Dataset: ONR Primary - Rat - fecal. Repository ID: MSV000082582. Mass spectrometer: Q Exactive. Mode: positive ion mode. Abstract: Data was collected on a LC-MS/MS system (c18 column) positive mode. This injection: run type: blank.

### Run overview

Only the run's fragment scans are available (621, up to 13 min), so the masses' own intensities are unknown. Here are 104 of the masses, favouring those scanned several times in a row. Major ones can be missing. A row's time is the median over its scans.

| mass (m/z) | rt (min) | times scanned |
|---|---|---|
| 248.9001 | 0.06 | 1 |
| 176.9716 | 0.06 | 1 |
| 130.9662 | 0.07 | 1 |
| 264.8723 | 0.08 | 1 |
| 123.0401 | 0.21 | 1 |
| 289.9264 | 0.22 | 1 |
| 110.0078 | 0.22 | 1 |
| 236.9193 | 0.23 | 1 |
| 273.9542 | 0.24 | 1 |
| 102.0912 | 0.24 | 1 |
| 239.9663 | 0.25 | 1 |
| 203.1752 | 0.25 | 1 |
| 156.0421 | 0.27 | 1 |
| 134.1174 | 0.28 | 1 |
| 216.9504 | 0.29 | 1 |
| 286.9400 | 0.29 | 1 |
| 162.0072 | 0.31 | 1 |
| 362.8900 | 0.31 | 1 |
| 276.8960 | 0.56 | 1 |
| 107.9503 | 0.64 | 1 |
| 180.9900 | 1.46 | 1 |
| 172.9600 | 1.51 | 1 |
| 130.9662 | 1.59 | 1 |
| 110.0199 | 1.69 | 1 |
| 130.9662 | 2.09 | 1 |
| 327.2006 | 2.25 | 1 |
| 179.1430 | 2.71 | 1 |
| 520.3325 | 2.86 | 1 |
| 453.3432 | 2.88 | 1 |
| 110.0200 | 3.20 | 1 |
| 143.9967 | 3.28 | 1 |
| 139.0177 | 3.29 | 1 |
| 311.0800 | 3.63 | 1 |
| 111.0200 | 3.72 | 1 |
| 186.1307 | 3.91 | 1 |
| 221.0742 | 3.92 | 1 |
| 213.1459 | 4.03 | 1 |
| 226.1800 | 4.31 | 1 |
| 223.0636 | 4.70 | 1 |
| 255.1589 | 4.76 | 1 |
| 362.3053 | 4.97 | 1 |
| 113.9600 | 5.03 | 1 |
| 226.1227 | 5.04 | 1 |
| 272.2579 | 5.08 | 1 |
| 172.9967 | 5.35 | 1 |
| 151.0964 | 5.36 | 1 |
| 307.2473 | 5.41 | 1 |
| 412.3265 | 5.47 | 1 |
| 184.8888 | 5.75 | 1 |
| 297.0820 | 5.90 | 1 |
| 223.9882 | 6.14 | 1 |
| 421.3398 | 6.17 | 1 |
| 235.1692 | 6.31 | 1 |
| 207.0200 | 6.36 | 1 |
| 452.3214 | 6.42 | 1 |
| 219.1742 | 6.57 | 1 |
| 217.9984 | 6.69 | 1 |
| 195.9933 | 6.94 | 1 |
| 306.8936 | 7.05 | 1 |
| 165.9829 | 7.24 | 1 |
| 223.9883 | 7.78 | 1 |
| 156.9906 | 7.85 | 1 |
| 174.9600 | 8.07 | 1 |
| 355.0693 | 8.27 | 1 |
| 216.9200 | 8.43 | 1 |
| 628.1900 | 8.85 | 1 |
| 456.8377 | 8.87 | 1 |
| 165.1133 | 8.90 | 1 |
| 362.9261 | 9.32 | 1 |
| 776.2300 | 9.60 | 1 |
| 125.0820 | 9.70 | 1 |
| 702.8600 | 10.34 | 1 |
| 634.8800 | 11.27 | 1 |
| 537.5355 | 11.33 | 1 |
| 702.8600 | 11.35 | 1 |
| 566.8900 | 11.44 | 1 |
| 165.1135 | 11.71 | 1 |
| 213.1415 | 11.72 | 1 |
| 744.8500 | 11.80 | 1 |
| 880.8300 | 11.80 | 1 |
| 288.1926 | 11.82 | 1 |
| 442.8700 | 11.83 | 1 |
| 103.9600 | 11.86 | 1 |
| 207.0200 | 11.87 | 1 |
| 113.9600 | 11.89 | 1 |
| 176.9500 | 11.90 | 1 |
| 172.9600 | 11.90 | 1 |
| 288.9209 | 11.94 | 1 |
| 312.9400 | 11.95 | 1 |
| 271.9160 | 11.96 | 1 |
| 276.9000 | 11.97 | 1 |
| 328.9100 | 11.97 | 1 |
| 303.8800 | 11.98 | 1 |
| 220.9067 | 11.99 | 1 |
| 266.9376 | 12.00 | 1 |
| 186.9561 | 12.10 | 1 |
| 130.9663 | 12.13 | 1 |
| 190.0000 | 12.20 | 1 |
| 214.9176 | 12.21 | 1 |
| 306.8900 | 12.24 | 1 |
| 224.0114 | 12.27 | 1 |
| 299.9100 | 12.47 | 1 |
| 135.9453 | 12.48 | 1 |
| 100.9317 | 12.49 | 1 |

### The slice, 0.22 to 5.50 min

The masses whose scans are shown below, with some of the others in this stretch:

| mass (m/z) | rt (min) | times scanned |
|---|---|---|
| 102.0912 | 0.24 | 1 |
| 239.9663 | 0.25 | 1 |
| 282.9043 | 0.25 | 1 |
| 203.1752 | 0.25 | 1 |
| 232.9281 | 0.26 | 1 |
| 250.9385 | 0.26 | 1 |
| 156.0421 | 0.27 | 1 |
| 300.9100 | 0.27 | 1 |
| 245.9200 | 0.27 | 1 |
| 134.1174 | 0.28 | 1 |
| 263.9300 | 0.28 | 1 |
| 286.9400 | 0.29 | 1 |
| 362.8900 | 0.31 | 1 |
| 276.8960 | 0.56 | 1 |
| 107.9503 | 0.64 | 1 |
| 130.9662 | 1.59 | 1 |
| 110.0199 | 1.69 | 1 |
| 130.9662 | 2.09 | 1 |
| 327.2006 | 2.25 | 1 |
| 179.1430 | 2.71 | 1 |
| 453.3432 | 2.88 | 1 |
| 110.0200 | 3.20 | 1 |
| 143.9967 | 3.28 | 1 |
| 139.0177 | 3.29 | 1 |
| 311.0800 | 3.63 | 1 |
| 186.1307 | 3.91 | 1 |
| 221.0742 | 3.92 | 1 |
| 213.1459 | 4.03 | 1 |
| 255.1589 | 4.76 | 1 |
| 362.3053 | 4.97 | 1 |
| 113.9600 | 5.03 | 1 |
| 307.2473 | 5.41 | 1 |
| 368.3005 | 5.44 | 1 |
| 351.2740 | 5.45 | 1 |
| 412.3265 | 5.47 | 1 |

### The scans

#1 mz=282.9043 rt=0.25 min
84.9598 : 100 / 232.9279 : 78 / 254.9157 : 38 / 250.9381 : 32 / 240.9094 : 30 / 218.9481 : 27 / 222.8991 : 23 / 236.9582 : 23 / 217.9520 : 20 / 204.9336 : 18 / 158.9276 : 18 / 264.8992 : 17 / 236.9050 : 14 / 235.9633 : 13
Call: Reads as inorganic or metal-containing ion.

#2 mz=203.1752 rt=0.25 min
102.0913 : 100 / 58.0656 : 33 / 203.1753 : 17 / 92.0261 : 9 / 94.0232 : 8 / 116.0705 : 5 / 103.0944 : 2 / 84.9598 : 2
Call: Ion formula C10H23N2O2+; adduct and structure open.
Fragment ions:
  58.0656 = C3H8N+ loss of C7H15NO2
  102.0913 = C5H12NO+ loss of C5H11NO
  116.0705 = C5H10NO2+ loss of C5H13N
  203.1753 = C10H23N2O2+ (precursor)

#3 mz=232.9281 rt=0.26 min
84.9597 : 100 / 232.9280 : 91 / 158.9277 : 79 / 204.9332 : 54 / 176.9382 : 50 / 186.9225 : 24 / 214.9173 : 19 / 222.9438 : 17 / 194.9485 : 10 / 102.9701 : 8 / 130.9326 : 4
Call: Reads as inorganic or metal-containing ion.

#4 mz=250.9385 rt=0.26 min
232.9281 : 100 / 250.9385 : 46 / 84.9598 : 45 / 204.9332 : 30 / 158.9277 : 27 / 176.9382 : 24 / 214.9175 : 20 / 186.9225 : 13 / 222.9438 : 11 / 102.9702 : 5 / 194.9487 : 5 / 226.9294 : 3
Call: Reads as inorganic or metal-containing ion.

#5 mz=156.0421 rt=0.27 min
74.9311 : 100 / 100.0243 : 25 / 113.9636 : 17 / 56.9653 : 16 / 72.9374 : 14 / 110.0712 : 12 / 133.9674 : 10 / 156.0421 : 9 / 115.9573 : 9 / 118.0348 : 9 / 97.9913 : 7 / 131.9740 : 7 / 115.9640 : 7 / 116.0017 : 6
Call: Reads as inorganic or metal-containing ion. This scan alone may not settle the call.

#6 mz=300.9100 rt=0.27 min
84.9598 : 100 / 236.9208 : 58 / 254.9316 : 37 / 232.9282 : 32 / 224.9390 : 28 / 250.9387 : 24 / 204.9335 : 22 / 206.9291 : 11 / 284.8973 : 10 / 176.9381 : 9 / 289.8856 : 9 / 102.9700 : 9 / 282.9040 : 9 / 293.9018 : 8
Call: Reads as inorganic or metal-containing ion.

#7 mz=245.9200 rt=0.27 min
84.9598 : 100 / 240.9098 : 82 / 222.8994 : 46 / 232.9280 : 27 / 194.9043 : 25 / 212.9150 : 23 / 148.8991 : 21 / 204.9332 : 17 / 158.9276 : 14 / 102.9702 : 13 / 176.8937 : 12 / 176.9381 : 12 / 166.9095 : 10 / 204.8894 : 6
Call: Reads as inorganic or metal-containing ion.

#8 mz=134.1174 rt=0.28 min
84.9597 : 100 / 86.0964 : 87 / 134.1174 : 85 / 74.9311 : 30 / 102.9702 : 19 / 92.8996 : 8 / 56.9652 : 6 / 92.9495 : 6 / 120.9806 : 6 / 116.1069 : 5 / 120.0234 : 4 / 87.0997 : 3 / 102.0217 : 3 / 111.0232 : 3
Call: Ion formula C6H16NO2+; adduct and structure open.

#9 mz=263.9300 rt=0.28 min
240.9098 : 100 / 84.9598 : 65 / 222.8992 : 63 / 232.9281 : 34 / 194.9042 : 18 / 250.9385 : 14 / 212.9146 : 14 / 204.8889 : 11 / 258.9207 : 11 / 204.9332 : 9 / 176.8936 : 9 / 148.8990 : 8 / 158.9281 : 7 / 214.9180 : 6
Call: Reads as inorganic or metal-containing ion.

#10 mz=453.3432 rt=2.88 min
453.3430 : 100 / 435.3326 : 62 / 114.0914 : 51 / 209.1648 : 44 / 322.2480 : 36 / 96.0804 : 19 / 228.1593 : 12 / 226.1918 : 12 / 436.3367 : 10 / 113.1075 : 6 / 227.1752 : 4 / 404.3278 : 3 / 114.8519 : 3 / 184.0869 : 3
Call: Ion formula C24H45N4O4+; adduct and structure open.
Fragment ions:
  96.0804 = C6H10N+
  113.1075 = C6H13N2+
  114.0914 = C6H12NO+
  184.0869 = C11H10N3+
  209.1648 = C12H21N2O+
  226.1918 = C12H24N3O+
  227.1752 = C12H23N2O2+
  228.1593 = C12H22NO3+
  322.2480 = C18H32N3O2+ loss of C6H13NO2
  435.3326 = C24H43N4O3+ loss of H2O
  453.3430 = C24H45N4O4+ (precursor)

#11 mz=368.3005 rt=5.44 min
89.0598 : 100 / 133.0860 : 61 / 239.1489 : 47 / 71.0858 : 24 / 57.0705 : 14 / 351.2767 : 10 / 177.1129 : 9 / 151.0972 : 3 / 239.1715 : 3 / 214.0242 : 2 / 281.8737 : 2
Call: Likely formula C18H38O6 ([M+NH4]+, ion C18H42NO6+). Likely class: Organooxygen compounds.
Structure candidates for C18H38O6 [M+NH4]+, most likely first:
  3,6,9,12,15-Pentaoxatricosan-1-ol, CCCCCCCCOCCOCCOCCOCCOCCO, p=29%
  CCC(C)CCCCOCCOCCOCCOCCOCCO, p=11%
  none of these, p=60%
Fragment ions:
  57.0705 = C4H9+
  71.0858 = C5H11+
  89.0598 = C4H9O2+
  133.0860 = C6H13O3+
  177.1129 = C8H17O4+
  239.1489 = C10H23O6+ loss of C8H19N

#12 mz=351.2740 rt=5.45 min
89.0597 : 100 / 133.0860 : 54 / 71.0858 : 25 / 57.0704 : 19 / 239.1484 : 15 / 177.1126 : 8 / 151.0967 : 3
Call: Appears at about the same time as scan 11, and together they fit one molecule, C18H38O6, as [M+NH4]+ there and [M+H]+ here. The ion is then C18H39O6+.
Structure candidates for C18H38O6 [M+H]+, most likely first:
  3,6,9,12,15-Pentaoxatricosan-1-ol, CCCCCCCCOCCOCCOCCOCCOCCO, p=50%
  CCCCCC(CC)OCCOCCOCCOCCOCCO, p=4%
  none of these, p=46%
Fragment ions:
  57.0704 = C4H9+
  71.0858 = C5H11+
  89.0597 = C4H9O2+
  133.0860 = C6H13O3+
  177.1126 = C8H17O4+ loss of C10H22O2
  239.1484 = C10H23O6+ loss of C8H16

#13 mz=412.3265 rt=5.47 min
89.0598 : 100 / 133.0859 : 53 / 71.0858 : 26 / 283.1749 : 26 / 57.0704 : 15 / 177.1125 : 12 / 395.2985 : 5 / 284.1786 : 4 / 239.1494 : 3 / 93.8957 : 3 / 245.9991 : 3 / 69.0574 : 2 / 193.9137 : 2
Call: Likely formula C20H42O7 ([M+NH4]+, ion C20H46NO7+).
Structure candidates for C20H42O7 [M+NH4]+, most likely first:
  CCCCCCCCOCCOCCOCCOCCOCCOCCO, p=47%
  CCCCC(CC)COCCOCCOCCOCCOCCOCCO, p=4%
  none of these, p=49%
Fragment ions:
  57.0704 = C4H9+
  71.0858 = C5H11+
  89.0598 = C4H9O2+
  133.0859 = C6H13O3+
  177.1125 = C8H17O4+
  283.1749 = C12H27O7+ loss of C8H19N

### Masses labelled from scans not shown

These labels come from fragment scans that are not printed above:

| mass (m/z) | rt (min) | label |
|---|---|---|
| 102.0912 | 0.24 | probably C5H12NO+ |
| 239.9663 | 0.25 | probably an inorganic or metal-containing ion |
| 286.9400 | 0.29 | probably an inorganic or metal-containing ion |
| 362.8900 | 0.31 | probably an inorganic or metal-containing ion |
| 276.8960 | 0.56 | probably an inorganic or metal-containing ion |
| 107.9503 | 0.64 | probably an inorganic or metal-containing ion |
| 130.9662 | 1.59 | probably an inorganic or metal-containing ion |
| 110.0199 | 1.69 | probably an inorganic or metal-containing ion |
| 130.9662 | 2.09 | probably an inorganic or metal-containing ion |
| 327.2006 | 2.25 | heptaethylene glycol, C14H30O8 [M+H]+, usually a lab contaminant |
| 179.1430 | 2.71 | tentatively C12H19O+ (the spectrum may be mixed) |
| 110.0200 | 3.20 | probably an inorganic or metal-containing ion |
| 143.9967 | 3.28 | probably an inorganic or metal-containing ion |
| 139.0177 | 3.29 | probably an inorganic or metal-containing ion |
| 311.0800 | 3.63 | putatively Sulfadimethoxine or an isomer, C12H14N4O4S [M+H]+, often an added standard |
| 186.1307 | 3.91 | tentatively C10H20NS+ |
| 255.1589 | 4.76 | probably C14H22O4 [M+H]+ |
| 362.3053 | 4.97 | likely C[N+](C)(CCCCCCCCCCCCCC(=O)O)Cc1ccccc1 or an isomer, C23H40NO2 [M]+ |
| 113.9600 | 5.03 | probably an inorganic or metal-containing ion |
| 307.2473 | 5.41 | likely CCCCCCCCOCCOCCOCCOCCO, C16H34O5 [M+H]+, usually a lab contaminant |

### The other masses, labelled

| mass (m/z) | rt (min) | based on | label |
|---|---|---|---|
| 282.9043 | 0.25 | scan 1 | probably an inorganic or metal-containing ion |
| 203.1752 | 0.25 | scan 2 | C10H23N2O2+ |
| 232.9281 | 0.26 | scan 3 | probably an inorganic or metal-containing ion |
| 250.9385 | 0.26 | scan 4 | probably an inorganic or metal-containing ion |
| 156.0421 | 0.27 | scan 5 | probably an inorganic or metal-containing ion |
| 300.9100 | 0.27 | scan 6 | probably an inorganic or metal-containing ion |
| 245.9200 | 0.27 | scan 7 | probably an inorganic or metal-containing ion |
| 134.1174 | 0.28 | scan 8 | probably C6H16NO2+ |
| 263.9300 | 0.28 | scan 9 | probably an inorganic or metal-containing ion |
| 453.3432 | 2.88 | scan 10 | C24H45N4O4+ |
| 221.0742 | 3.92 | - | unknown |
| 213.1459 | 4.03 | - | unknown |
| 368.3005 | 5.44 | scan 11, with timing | probably [M+NH4]+ of the molecule that gives 351.2740 (C18H38O6) |
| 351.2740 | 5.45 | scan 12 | probably C18H38O6 [M+H]+ |
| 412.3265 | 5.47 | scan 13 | probably C20H42O7 [M+NH4]+ |

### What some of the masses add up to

- At 5.45 min, 2 masses probably come from one molecule, C18H38O6: 351.2740 [M+H]+ and 368.3005 [M+NH4]+.